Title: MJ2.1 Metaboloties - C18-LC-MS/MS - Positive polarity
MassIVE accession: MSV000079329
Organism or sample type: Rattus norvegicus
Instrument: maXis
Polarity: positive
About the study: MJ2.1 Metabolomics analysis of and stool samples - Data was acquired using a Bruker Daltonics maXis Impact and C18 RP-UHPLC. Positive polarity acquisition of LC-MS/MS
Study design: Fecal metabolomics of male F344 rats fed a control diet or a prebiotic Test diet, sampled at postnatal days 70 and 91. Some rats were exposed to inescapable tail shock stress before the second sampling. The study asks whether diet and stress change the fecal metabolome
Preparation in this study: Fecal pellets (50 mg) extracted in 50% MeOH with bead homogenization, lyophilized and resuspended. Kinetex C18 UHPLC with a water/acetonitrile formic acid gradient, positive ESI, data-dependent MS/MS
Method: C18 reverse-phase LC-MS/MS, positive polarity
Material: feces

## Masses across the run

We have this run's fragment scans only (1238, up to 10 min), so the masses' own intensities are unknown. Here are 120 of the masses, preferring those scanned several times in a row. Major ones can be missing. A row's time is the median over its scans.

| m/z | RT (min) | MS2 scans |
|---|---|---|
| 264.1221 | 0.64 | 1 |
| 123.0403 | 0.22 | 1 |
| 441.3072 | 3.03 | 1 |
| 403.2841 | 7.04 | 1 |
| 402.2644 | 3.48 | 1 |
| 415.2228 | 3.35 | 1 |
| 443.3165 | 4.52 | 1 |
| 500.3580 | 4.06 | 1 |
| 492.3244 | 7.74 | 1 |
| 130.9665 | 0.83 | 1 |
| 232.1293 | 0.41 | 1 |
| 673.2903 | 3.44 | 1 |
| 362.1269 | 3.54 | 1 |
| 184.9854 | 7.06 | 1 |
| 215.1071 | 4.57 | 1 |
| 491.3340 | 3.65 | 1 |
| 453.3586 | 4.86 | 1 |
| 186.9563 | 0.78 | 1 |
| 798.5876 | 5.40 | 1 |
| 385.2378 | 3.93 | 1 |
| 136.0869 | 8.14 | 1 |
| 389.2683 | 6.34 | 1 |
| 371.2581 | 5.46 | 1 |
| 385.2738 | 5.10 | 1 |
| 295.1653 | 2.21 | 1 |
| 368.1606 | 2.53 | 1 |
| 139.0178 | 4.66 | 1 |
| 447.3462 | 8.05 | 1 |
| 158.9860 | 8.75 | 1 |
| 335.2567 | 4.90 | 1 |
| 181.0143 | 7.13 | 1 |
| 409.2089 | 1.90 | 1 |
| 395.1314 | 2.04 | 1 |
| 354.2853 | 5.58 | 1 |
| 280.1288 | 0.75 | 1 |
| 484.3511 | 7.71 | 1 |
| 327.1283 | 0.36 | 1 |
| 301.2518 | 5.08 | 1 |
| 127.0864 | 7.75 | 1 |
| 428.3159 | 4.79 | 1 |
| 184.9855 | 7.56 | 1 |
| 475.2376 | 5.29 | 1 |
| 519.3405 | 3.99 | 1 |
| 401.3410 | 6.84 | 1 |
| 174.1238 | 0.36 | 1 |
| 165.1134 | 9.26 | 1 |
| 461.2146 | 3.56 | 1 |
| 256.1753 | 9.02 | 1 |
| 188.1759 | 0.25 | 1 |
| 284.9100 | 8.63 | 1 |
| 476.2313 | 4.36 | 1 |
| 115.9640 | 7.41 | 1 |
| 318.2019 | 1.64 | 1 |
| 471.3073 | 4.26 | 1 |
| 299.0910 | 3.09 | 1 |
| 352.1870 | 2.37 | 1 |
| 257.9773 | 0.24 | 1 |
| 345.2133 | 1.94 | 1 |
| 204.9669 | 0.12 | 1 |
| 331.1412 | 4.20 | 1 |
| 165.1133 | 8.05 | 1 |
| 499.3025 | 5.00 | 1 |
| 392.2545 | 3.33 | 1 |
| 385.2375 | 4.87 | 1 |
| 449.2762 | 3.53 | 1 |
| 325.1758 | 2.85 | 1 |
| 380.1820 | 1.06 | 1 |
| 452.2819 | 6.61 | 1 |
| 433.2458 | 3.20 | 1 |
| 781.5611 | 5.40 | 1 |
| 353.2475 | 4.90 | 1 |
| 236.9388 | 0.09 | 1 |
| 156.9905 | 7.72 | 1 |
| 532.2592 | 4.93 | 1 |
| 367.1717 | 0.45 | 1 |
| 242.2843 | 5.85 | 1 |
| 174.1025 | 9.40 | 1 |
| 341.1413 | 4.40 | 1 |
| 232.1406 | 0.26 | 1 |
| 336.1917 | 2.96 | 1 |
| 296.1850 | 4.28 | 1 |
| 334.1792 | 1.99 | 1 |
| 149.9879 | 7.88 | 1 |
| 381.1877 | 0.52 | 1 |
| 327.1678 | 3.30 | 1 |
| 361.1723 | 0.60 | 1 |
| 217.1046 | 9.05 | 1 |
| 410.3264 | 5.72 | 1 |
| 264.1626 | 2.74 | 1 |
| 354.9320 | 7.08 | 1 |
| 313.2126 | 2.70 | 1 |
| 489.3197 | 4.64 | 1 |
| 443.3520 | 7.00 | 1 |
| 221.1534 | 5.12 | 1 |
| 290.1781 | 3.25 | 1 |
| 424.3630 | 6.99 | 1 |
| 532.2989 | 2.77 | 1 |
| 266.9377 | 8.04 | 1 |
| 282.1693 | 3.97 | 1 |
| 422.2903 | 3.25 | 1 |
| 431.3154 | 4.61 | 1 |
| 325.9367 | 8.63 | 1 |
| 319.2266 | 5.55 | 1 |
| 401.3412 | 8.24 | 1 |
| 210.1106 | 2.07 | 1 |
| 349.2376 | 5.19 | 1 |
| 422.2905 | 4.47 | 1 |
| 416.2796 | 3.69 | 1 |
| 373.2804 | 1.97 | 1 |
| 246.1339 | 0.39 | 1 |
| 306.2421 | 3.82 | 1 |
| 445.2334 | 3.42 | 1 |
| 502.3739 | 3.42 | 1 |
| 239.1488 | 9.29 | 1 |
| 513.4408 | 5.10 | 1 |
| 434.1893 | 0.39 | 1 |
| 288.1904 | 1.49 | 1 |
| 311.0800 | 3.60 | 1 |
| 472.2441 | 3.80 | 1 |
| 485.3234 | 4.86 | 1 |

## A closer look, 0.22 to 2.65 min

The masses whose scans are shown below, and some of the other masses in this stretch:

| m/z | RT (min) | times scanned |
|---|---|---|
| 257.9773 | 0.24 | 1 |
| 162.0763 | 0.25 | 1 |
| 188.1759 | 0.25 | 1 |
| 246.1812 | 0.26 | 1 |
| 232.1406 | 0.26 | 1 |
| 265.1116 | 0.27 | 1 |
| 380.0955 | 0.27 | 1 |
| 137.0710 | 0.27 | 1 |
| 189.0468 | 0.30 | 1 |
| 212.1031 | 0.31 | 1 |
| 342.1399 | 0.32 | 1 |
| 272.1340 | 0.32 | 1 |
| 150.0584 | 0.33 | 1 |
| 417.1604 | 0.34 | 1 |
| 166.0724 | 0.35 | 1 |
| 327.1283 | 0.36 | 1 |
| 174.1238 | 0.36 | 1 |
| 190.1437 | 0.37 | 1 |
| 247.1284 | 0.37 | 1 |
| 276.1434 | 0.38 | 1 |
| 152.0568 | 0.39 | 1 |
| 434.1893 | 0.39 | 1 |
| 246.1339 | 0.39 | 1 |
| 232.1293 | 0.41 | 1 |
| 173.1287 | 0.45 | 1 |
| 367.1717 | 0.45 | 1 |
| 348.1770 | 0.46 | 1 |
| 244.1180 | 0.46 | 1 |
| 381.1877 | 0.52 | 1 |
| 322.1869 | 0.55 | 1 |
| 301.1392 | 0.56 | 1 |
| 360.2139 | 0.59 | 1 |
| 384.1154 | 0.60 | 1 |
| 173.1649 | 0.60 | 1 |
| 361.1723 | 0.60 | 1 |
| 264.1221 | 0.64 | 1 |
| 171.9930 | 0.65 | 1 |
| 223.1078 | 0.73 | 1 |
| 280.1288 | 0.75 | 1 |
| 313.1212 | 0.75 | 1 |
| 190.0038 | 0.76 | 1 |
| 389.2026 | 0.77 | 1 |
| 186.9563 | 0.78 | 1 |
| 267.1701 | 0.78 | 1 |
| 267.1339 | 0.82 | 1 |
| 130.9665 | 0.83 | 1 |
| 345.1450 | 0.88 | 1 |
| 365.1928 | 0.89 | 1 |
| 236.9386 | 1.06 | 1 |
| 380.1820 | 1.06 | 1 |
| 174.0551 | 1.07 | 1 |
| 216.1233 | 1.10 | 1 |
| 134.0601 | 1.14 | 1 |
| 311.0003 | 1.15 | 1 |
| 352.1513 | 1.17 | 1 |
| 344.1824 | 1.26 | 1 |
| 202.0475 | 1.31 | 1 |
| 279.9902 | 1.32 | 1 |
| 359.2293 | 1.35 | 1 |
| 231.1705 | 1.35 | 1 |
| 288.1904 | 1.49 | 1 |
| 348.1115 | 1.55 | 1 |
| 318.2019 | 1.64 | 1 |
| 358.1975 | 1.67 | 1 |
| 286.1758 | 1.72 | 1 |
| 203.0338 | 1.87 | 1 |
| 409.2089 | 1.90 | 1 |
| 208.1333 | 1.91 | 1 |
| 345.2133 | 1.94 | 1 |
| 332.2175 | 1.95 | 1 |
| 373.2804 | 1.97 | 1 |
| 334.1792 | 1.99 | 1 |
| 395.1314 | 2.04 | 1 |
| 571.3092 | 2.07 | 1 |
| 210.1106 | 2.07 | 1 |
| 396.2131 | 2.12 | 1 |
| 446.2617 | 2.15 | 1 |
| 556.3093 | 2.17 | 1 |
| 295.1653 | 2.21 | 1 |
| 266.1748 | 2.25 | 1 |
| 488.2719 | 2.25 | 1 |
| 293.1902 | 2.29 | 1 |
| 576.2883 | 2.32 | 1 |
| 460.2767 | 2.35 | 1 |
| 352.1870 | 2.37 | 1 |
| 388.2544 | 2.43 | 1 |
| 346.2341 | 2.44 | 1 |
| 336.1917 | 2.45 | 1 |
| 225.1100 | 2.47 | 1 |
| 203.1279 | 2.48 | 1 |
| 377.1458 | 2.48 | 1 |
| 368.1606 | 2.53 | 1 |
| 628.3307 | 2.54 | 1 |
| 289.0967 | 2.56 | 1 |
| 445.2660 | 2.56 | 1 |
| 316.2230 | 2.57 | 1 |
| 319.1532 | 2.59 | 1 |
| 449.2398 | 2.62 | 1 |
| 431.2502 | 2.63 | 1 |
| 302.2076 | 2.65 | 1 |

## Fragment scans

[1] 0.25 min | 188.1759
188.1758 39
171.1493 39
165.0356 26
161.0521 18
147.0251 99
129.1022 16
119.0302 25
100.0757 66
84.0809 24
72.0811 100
[M+H]+ of C9H21N3O; best candidate, uncertain: N1-Acetylspermidine, CC(=O)NCCCNCCCCN. Confidence 0.55. Likely class: Carboximidic acids and derivatives.
Chance of each structure for C9H21N3O [M+H]+:
- N1-Acetylspermidine, CC(=O)NCCCNCCCCN (0.55)
- something else (0.45)
Fragment ions:
- 188.1758: C9H22N3O+ precursor
- 171.1493: C9H19N2O+
- 129.1022: C6H13N2O+
- 100.0757: C5H10NO+
- 84.0809: C5H10N+
- 72.0811: C4H10N+

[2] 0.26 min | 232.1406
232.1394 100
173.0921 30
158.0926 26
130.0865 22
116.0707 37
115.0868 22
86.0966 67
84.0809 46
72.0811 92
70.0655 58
Elutes with scan 1, and the two masses fit one molecule, C9H21N3O, as [M+H]+ there and [M+2Na-H]+ here. Without that clue: Likely formula C8H17N5O3 ([M+H]+, ion C8H18N5O3+). Confidence 0.88. Likely class: Carboxylic acids and derivatives.
Chance of each structure for C8H17N5O3 [M+H]+:
- Gly-Arg, N=C(N)NCCCC(NC(=O)CN)C(=O)O (0.33)
- Arginylglycine, N=C(N)NCCCC(N)C(=O)NCC(=O)O (0.07)
- something else (0.60)
Fragment ions:
- 232.1394: C8H18N5O3+ precursor
- 173.0921: C7H13N2O3+
- 158.0926: C6H12N3O2+
- 130.0865: C6H12NO2+
- 116.0707: C5H10NO2+
- 115.0868: C5H11N2O+
- 86.0966: C5H12N+
- 84.0809: C5H10N+
- 72.0811: C4H10N+
- 70.0655: C4H8N+

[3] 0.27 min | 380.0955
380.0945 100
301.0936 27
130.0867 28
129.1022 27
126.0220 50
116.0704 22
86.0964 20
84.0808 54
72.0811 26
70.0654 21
Small ions: 130.0867 C6H12NO2+, 129.1022 C6H13N2O+, 116.0704 C5H10NO2+, 86.0964 C5H12N+, 84.0808 C5H10N+, 72.0811 C4H10N+, 70.0654 C4H8N+.

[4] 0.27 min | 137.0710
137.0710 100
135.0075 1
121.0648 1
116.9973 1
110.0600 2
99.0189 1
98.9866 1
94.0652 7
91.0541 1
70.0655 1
Composition C7H9N2O+; not identified further. Confidence 1.00.
Fragment ions:
- 137.0710: C7H9N2O+ precursor
- 110.0600: C6H8NO+
- 94.0652: C6H8N+
- 70.0655: C4H8N+

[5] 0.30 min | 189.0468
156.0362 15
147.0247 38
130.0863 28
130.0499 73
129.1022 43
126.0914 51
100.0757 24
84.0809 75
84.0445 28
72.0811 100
Small ions: 130.0499 C5H8NO3+.

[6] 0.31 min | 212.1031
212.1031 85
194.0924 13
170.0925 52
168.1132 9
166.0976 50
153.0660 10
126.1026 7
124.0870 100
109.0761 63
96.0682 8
C9H13N3O3, [M+H]+: N-Acetyl-3-methylhistidine or an isomer (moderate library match). CC(=O)NC(Cc1cncn1C)C(=O)O. Compound class: Organic acids and derivatives > Carboxylic acids and derivatives.
Fragment ions:
- 212.1031: C9H14N3O3+ precursor
- 194.0924: C9H12N3O2+
- 170.0925: C7H12N3O2+
- 168.1132: C8H14N3O+
- 166.0976: C8H12N3O+
- 153.0660: C7H9N2O2+
- 126.1026: C6H12N3+
- 124.0870: C6H10N3+
- 109.0761: C6H9N2+

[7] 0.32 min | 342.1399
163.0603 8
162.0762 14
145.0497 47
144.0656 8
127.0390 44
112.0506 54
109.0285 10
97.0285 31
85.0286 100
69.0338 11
Likely formula C12H20O10 ([M+NH4]+, ion C12H24NO10+). Confidence 0.94.
Chance of each structure for C12H20O10 [M+NH4]+:
- bis-fructose 2',1:2,1'-dianhydride, OCC1OC2(COC3(CO2)OC(CO)C(O)C3O)C(O)C1O (0.11)
- OCC1OC(O)C(O)C(O)C1OC1OC2COC(C2O)C1O (0.10)
- OCC1OC2OCC3(OCC(O)C(O)C3O)OC2C(O)C1O (0.10)
- OCC1OC2OC3C(OC(CO)C(O)C3O)OC2C(O)C1O (0.10)
- OCC1OC2OCC3(OC(CO)C(O)C3O)OC2C(O)C1O (0.09)
- something else (0.50)
Fragment ions:
- 163.0603: C6H11O5+
- 162.0762: C6H12NO4+
- 145.0497: C6H9O4+
- 127.0390: C6H7O3+
- 109.0285: C6H5O2+
- 97.0285: C5H5O2+
- 85.0286: C4H5O2+
- 69.0338: C4H5O+

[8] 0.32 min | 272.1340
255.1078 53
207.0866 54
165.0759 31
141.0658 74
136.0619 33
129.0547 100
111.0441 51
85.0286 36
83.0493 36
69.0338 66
Likely formula C9H18O8 ([M+NH4]+, ion C9H22NO8+). Confidence 0.98.
Fragment ions:
- 255.1078: C9H19O8+
- 207.0866: C8H15O6+
- 165.0759: C6H13O5+
- 129.0547: C6H9O3+
- 111.0441: C6H7O2+
- 85.0286: C4H5O2+
- 83.0493: C5H7O+
- 69.0338: C4H5O+

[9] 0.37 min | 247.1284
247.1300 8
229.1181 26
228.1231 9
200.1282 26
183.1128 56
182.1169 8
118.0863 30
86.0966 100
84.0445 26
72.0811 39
Likely formula C10H18N2O5 ([M+H]+, ion C10H19N2O5+). Confidence 0.98. Likely class: Carboxylic acids and derivatives.
Chance of each structure for C10H18N2O5 [M+H]+:
- H-glu-val-oh, CC(C)C(NC(=O)C(N)CCC(=O)O)C(=O)O (0.49)
- gamma-glutamylvaline, CC(C)C(NC(=O)CCC(N)C(=O)O)C(=O)O (0.09)
- something else (0.42)
Fragment ions:
- 247.1300: C10H19N2O5+ precursor
- 229.1181: C10H17N2O4+
- 183.1128: C9H15N2O2+
- 118.0863: C5H12NO2+
- 86.0966: C5H12N+
- 84.0445: C4H6NO+
- 72.0811: C4H10N+

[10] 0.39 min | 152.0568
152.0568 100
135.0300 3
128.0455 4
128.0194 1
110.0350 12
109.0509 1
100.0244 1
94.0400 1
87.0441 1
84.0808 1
Composition C5H6N5O+; not identified further. Confidence 1.00. Likely class: Imidazopyrimidines.
Fragment ions:
- 152.0568: C5H6N5O+ precursor
- 135.0300: C5H3N4O+
- 110.0350: C4H4N3O+
- 109.0509: C4H5N4+
- 94.0400: C4H4N3+

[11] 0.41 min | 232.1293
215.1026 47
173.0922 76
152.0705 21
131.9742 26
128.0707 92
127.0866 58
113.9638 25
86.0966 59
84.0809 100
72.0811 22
[M+H]+ of C9H17N3O4; best candidate, uncertain: N-acetylhomocitrulline, CC(=O)NC(CCCCNC(N)=O)C(=O)O. Confidence 0.53. Likely class: Carboxylic acids and derivatives.
Chance of each structure for C9H17N3O4 [M+H]+:
- N-acetylhomocitrulline, CC(=O)NC(CCCCNC(N)=O)C(=O)O (0.53)
- 6-acetamido-2-(carbamoylamino)hexanoic acid, CC(=O)NCCCCC(NC(N)=O)C(=O)O (0.04)
- something else (0.43)
Fragment ions:
- 215.1026: C9H15N2O4+
- 173.0922: C7H13N2O3+
- 152.0705: C8H10NO2+
- 128.0707: C6H10NO2+
- 127.0866: C6H11N2O+
- 86.0966: C5H12N+
- 84.0809: C5H10N+
- 72.0811: C4H10N+

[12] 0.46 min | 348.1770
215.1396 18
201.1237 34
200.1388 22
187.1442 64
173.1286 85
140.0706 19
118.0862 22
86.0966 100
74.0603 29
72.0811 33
Likely formula C14H25N3O7 ([M+H]+, ion C14H26N3O7+). Confidence 0.98. Likely class: Polypeptides.
Chance of each structure for C14H25N3O7 [M+H]+:
- Leu-Ser-Glu, CC(C)CC(N)C(=O)NC(CO)C(=O)NC(CCC(=O)O)C(=O)O (0.14)
- something else (0.86)
Fragment ions:
- 215.1396: C10H19N2O3+
- 201.1237: C9H17N2O3+
- 200.1388: C9H18N3O2+
- 187.1442: C9H19N2O2+
- 173.1286: C8H17N2O2+
- 140.0706: C7H10NO2+
- 118.0862: C5H12NO2+
- 86.0966: C5H12N+
- 74.0603: C3H8NO+
- 72.0811: C4H10N+

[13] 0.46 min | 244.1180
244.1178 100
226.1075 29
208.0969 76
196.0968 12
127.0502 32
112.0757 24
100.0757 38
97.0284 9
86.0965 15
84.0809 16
Tentative composition C11H18NO5+. Confidence 0.63.
Fragment ions:
- 244.1178: C11H18NO5+ precursor
- 226.1075: C11H16NO4+
- 208.0969: C11H14NO3+
- 196.0968: C10H14NO3+
- 112.0757: C6H10NO+
- 100.0757: C5H10NO+
- 97.0284: C5H5O2+
- 86.0965: C5H12N+
- 84.0809: C5H10N+

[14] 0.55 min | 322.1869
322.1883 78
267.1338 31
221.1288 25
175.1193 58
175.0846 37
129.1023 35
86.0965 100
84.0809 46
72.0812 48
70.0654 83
Tentative composition C15H24N5O3+. Confidence 0.52.
Chance of each structure for C15H23N5O3 [M+H]+:
- N=C(N)NCCCC(NC(=O)C(N)Cc1ccccc1)C(=O)O (0.11)
- something else (0.89)
Fragment ions:
- 322.1883: C15H24N5O3+ precursor
- 267.1338: C11H17N5O3+•
- 221.1288: C12H17N2O2+
- 175.1193: C6H15N4O2+
- 175.0846: C8H9N5+•
- 129.1023: C6H13N2O+
- 86.0965: C5H12N+
- 84.0809: C5H10N+
- 72.0812: C4H10N+
- 70.0654: C4H8N+

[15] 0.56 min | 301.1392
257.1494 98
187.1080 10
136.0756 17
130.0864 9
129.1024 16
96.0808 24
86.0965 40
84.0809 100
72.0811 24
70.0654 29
Tentative composition C13H21N2O6+. Another ion of the same compound would help confirm this. Confidence 0.72.
Fragment ions:
- 257.1494: C12H21N2O4+
- 187.1080: C8H15N2O3+
- 136.0756: C8H10NO+
- 130.0864: C6H12NO2+
- 129.1024: C6H13N2O+
- 96.0808: C6H10N+
- 86.0965: C5H12N+
- 84.0809: C5H10N+
- 72.0811: C4H10N+
- 70.0654: C4H8N+

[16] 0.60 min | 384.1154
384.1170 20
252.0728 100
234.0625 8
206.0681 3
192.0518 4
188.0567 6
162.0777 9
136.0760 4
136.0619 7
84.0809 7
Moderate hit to S-N6-succinyladenosine, O=C(O)CC(Nc1ncnc2c1ncn2C1OC(CO)C(O)C1O)C(=O)O; C14H17N5O8 as [M+H]+. The formula is firmer than the structure. Class: Nucleosides, nucleotides, and analogues > Purine nucleosides.
Fragment ions:
- 384.1170: C14H18N5O8+ precursor
- 252.0728: C9H10N5O4+
- 234.0625: C9H8N5O3+
- 206.0681: C8H8N5O2+
- 192.0518: C7H6N5O2+
- 188.0567: C8H6N5O+
- 162.0777: C7H8N5+
- 136.0619: C5H6N5+

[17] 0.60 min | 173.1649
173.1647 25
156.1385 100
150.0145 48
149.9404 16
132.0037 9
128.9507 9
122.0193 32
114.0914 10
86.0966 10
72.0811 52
Likely formula C9H20N2O ([M+H]+, ion C9H21N2O+). Confidence 0.97. Likely class: Carboximidic acids and derivatives.
Fragment ions:
- 173.1647: C9H21N2O+ precursor
- 156.1385: C9H18NO+
- 114.0914: C6H12NO+
- 86.0966: C5H12N+
- 72.0811: C4H10N+

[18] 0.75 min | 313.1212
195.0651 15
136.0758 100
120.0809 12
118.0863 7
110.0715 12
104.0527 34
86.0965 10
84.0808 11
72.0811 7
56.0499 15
Likely formula C14H20N2O4S ([M+H]+, ion C14H21N2O4S+). Confidence 0.96. Likely class: Carboxylic acids and derivatives.
Chance of each structure for C14H20N2O4S [M+H]+:
- Tyr-Met, CSCCC(NC(=O)C(N)Cc1ccc(O)cc1)C(=O)O (0.09)
- Methionyl-tyrosine, CSCCC(N)C(=O)NC(Cc1ccc(O)cc1)C(=O)O (0.09)
- something else (0.82)
Fragment ions:
- 195.0651: C10H11O4+
- 136.0758: C8H10NO+
- 120.0809: C8H10N+
- 118.0863: C5H12NO2+
- 104.0527: C4H10NS+
- 86.0965: C5H12N+
- 84.0808: C5H10N+
- 72.0811: C4H10N+
- 56.0499: C3H6N+

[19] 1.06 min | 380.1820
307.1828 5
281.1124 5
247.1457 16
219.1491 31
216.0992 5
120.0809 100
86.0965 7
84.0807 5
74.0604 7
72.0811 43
Tentatively Val-Phe-Asp, CC(C)C(N)C(=O)NC(Cc1ccccc1)C(=O)NC(CC(=O)O)C(=O)O or a related isomer (C18H25N3O6, [M+H]+). Confidence 0.63. Likely class: Polypeptides.
Fragment ions:
- 281.1124: C13H17N2O5+
- 219.1491: C13H19N2O+
- 120.0809: C8H10N+
- 86.0965: C5H12N+
- 84.0807: C5H10N+
- 74.0604: C3H8NO+
- 72.0811: C4H10N+

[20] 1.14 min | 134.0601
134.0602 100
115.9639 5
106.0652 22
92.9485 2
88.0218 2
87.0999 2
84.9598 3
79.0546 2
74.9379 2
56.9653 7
Likely formula C8H7NO ([M+H]+, ion C8H8NO+). Confidence 0.86.
Fragment ions:
- 134.0602: C8H8NO+ precursor
- 106.0652: C7H8N+
- 79.0546: C6H7+

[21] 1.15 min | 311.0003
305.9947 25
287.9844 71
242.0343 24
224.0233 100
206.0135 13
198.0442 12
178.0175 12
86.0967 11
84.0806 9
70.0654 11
Small ions: 86.0967 C5H12N+, 84.0806 C5H10N+, 70.0654 C4H8N+.

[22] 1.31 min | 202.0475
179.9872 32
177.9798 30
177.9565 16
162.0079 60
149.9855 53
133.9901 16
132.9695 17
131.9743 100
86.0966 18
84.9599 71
Composition C9H9NNaO3+; not identified further. Another ion of the same compound would help confirm this. Much of the strong signal is not assigned to this ion.

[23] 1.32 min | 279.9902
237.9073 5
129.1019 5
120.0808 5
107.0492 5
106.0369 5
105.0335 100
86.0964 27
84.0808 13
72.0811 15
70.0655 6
Small ions: 72.0811 C4H10N+, 70.0655 C4H8N+.

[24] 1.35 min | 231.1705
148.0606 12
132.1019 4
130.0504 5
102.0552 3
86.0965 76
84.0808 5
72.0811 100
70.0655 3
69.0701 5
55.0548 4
Formula C11H22N2O3, ion [M+H]+. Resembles ValylIsoleucine (C(C)(CC)C(NC(=O)C(N)C(C)C)C(=O)O) but not peak for peak; possibly an isomer. (Organic acids and derivatives / Carboxylic acids and derivatives).
Fragment ions:
- 132.1019: C6H14NO2+
- 86.0965: C5H12N+
- 84.0808: C5H10N+
- 72.0811: C4H10N+
- 70.0655: C4H8N+
- 55.0548: C4H7+

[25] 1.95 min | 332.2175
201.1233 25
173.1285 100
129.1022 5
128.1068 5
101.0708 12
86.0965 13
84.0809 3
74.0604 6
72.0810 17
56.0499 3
Likely formula C15H29N3O5 ([M+H]+, ion C15H30N3O5+). Confidence 0.97.
Chance of each structure for C15H29N3O5 [M+H]+:
- Thr-Val-Leu, CC(C)CC(NC(=O)C(NC(=O)C(N)C(C)O)C(C)C)C(=O)O (0.20)
- Thr-Val-Ile, CCC(C)C(NC(=O)C(NC(=O)C(N)C(C)O)C(C)C)C(=O)O (0.14)
- something else (0.66)
Fragment ions:
- 201.1233: C9H17N2O3+
- 173.1285: C8H17N2O2+
- 129.1022: C6H13N2O+
- 128.1068: C7H14NO+
- 101.0708: C4H9N2O+
- 86.0965: C5H12N+
- 74.0604: C3H8NO+
- 72.0810: C4H10N+

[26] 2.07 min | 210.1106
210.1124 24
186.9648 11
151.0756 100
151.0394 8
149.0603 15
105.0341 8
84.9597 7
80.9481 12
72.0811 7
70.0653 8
Tentative composition C9H17NNaO3+. Another ion of the same compound would help confirm this. Confidence 0.61.
Fragment ions:
- 210.1124: C9H17NNaO3+ precursor
- 151.0756: C9H11O2+
- 105.0341: C7H5O+
- 72.0811: C4H10N+
- 70.0653: C4H8N+

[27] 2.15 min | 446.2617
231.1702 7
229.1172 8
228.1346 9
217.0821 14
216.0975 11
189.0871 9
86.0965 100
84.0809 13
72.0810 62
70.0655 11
Tentative composition C19H36N5O7+. Confidence 0.63.
Fragment ions:
- 231.1702: C11H23N2O3+
- 228.1346: C10H18N3O3+
- 217.0821: C8H13N2O5+
- 216.0975: C8H14N3O4+
- 189.0871: C7H13N2O4+
- 86.0965: C5H12N+
- 84.0809: C5H10N+
- 72.0810: C4H10N+
- 70.0655: C4H8N+

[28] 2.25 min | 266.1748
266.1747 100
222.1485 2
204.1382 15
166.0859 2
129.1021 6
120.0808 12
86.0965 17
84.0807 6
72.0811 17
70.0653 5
Composition C15H24NO3+; not identified further. Confidence 0.98. Likely class: Carboxylic acids and derivatives.
Chance of each structure for C15H23NO3 [M+H]+:
- oxprenolol, C=CCOc1ccccc1OCC(O)CNC(C)C (0.21)
- something else (0.79)
Fragment ions:
- 266.1747: C15H24NO3+ precursor
- 222.1485: C13H20NO2+
- 204.1382: C13H18NO+
- 166.0859: C9H12NO2+
- 120.0808: C8H10N+
- 86.0965: C5H12N+
- 84.0807: C5H10N+
- 72.0811: C4H10N+
- 70.0653: C4H8N+

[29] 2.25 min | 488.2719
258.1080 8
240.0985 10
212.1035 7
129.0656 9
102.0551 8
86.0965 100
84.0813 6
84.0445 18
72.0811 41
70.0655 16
Likely formula C21H37N5O8 ([M+H]+, ion C21H38N5O8+). Confidence 0.91.
Fragment ions:
- 258.1080: C10H16N3O5+
- 240.0985: C10H14N3O4+
- 212.1035: C9H14N3O3+
- 129.0656: C5H9N2O2+
- 102.0551: C4H8NO2+
- 86.0965: C5H12N+
- 84.0813: C5H10N+
- 84.0445: C4H6NO+
- 72.0811: C4H10N+
- 70.0655: C4H8N+

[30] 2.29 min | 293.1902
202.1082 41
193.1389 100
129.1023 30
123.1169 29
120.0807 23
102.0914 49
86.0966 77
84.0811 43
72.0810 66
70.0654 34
Small ions: 129.1023 C6H13N2O+, 123.1169 C9H15+, 102.0914 C5H12NO+, 86.0966 C5H12N+, 84.0811 C5H10N+, 72.0810 C4H10N+, 70.0654 C4H8N+.

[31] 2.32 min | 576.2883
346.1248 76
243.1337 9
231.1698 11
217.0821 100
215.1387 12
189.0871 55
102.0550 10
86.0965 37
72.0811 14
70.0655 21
Likely formula C24H41N5O11 ([M+H]+, ion C24H42N5O11+). Confidence 0.94. Likely class: Carboxylic acids and derivatives.
Fragment ions:
- 346.1248: C13H20N3O8+
- 243.1337: C11H19N2O4+
- 231.1698: C11H23N2O3+
- 217.0821: C8H13N2O5+
- 215.1387: C10H19N2O3+
- 189.0871: C7H13N2O4+
- 102.0550: C4H8NO2+
- 86.0965: C5H12N+
- 72.0811: C4H10N+
- 70.0655: C4H8N+

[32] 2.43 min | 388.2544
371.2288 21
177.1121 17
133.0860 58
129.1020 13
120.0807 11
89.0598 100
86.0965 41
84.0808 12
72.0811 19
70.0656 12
Composition C16H38NO9+; not identified further. Confidence 0.99. Likely class: Organooxygen compounds.
Fragment ions:
- 371.2288: C16H35O9+
- 177.1121: C8H17O4+
- 133.0860: C6H13O3+
- 89.0598: C4H9O2+

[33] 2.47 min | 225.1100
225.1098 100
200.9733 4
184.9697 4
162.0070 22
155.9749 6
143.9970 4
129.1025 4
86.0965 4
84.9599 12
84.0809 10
Small ions: 129.1025 C6H13N2O+, 86.0965 C5H12N+, 84.0809 C5H10N+.

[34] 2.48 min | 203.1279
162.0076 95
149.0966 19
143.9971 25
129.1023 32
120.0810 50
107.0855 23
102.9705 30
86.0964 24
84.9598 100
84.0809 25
Losses from the precursor: 3 H2O to 149.0966. Small ions: 129.1023 C6H13N2O+, 120.0810 C8H10N+, 86.0964 C5H12N+, 84.0809 C5H10N+.

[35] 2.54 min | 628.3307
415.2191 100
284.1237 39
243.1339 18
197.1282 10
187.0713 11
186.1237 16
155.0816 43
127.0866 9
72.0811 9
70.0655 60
Likely formula C27H45N7O10 ([M+H]+, ion C27H46N7O10+). Confidence 0.93. Likely class: Carboxylic acids and derivatives.
Fragment ions:
- 415.2191: C18H31N4O7+
- 284.1237: C12H18N3O5+
- 243.1339: C11H19N2O4+
- 197.1282: C10H17N2O2+
- 187.0713: C7H11N2O4+
- 186.1237: C8H16N3O2+
- 155.0816: C7H11N2O2+
- 127.0866: C6H11N2O+
- 72.0811: C4H10N+
- 70.0655: C4H8N+

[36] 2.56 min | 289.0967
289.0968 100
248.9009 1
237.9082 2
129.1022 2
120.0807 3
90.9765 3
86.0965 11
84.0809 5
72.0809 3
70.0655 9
Tentative composition C18H13N2O2+. The call may need more than this one scan.

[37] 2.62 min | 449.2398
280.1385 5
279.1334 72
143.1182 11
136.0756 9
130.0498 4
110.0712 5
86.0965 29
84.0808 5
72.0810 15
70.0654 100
Likely formula C22H32N4O6 ([M+H]+, ion C22H33N4O6+). Confidence 0.97. Likely class: Polypeptides.
Chance of each structure for C22H32N4O6 [M+H]+:
- CCC(C)C(NC(=O)CN)C(=O)N1CCCC1C(=O)NC(Cc1ccc(O)cc1)C(=O)O (in silico) (0.09)
- CC(C)CC(NC(=O)CN)C(=O)N1CCCC1C(=O)NC(Cc1ccc(O)cc1)C(=O)O (in silico) (0.03)
- something else (0.88)
Fragment ions:
- 279.1334: C14H19N2O4+
- 143.1182: C7H15N2O+
- 136.0756: C8H10NO+
- 110.0712: C5H8N3+
- 86.0965: C5H12N+
- 84.0808: C5H10N+
- 72.0810: C4H10N+
- 70.0654: C4H8N+

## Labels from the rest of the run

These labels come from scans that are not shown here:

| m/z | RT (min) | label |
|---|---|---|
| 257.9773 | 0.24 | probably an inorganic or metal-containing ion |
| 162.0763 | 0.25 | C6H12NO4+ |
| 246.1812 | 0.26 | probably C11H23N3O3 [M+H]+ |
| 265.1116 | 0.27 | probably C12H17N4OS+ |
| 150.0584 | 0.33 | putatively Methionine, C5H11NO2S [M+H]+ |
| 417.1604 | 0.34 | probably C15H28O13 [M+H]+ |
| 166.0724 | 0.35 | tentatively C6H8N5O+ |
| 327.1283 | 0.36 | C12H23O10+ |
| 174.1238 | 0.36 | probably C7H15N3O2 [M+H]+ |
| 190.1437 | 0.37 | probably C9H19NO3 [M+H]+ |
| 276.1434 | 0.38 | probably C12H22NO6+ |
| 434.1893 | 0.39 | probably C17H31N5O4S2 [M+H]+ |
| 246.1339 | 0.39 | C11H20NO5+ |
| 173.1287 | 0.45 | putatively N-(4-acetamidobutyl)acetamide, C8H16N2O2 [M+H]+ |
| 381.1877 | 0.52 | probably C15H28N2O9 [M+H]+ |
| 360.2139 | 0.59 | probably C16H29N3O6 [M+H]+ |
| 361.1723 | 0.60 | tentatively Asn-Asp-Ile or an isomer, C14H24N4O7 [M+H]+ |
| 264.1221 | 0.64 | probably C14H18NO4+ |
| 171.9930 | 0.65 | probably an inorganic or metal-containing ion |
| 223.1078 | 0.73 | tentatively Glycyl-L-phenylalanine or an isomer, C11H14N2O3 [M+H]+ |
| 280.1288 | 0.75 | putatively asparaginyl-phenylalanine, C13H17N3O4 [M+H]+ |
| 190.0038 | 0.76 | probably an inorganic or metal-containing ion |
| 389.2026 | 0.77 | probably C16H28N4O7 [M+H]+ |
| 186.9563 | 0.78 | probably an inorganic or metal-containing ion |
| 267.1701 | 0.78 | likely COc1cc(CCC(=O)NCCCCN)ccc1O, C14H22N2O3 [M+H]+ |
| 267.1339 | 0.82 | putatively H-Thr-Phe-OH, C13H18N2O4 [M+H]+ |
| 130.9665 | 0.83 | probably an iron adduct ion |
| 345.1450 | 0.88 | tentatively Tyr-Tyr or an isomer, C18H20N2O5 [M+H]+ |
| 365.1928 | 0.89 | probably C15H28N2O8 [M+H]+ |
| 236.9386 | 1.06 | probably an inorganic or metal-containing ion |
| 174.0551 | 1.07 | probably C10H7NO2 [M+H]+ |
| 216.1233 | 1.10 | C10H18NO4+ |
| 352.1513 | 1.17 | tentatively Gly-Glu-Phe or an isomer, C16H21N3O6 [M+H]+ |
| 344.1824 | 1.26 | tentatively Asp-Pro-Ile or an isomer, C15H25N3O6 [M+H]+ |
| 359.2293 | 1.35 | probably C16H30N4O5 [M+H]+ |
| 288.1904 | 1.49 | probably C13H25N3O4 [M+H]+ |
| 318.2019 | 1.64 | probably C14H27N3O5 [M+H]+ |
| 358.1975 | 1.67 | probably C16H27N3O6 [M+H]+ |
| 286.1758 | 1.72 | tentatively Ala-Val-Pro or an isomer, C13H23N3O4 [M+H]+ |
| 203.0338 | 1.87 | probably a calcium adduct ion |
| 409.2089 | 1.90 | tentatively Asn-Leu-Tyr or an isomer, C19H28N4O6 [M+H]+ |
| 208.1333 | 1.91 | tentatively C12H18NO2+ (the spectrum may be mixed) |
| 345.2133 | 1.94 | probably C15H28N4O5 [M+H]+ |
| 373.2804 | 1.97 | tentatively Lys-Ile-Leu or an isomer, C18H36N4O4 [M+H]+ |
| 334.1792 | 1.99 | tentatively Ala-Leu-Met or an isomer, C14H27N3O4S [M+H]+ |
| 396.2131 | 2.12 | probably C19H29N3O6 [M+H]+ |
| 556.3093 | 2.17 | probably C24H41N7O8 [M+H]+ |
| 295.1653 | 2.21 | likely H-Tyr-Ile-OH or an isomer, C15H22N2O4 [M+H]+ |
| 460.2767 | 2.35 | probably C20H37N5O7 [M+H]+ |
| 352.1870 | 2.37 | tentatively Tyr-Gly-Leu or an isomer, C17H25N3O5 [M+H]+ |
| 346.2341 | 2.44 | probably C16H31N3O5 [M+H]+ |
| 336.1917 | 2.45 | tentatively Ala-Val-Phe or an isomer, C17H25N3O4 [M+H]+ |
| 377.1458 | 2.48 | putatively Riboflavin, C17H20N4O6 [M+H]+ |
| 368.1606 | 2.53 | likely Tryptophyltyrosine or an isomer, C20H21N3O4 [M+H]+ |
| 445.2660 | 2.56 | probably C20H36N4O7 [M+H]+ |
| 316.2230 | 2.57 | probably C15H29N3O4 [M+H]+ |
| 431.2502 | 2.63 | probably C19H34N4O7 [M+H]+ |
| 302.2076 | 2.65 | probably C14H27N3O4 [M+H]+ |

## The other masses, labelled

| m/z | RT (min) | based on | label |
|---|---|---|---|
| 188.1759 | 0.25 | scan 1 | tentatively N1-Acetylspermidine, C9H21N3O [M+H]+ |
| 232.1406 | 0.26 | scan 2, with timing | probably C8H17N5O3 [M+H]+, though it may just be [M+2Na-H]+ of the molecule that gives 188.1759 (tentatively N1-Acetylspermidine) |
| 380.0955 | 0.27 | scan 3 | not assigned |
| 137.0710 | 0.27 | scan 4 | C7H9N2O+ |
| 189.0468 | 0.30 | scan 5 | not assigned |
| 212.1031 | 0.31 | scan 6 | tentatively N-Acetyl-3-methylhistidine or an isomer, C9H13N3O3 [M+H]+ |
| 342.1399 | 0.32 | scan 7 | probably C12H20O10 [M+NH4]+ |
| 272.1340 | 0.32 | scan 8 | probably C9H18O8 [M+NH4]+ |
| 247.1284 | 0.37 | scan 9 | probably C10H18N2O5 [M+H]+ |
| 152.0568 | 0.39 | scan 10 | C5H6N5O+ |
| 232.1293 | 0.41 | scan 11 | tentatively N-acetylhomocitrulline, C9H17N3O4 [M+H]+ |
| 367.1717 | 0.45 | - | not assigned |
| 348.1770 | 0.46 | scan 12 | probably C14H25N3O7 [M+H]+ |
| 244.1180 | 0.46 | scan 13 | tentatively C11H18NO5+ |
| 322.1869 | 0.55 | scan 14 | tentatively C15H24N5O3+ |
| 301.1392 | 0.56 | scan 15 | tentatively C13H21N2O6+ |
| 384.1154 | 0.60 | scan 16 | tentatively S-N6-succinyladenosine or an isomer, C14H17N5O8 [M+H]+ |
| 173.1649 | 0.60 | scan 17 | probably C9H20N2O [M+H]+ |
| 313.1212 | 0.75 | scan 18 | probably C14H20N2O4S [M+H]+ |
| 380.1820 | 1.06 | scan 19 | tentatively Val-Phe-Asp or an isomer, C18H25N3O6 [M+H]+ |
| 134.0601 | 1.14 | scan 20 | probably C8H7NO [M+H]+ |
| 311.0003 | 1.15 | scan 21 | not assigned |
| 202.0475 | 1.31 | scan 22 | probably C9H9NNaO3+ (the spectrum may be mixed) |
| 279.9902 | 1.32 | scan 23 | not assigned |
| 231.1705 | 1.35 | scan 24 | tentatively ValylIsoleucine or an isomer, C11H22N2O3 [M+H]+ |
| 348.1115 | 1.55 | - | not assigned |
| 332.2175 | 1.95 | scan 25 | probably C15H29N3O5 [M+H]+ |
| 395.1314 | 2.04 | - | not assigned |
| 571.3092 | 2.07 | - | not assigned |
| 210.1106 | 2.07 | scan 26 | tentatively C9H17NNaO3+ |
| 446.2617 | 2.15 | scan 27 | tentatively C19H36N5O7+ |
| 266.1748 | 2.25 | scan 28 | C15H24NO3+ |
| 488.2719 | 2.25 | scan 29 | probably C21H37N5O8 [M+H]+ |
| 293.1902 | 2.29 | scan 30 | not assigned |
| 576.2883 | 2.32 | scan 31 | probably C24H41N5O11 [M+H]+ |
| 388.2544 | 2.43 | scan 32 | C16H38NO9+ |
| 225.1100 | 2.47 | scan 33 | not assigned |
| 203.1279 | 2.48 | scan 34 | not assigned |
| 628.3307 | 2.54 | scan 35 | probably C27H45N7O10 [M+H]+ |
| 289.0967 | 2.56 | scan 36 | tentatively C18H13N2O2+ |
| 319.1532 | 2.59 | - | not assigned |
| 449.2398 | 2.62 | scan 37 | probably C22H32N4O6 [M+H]+ |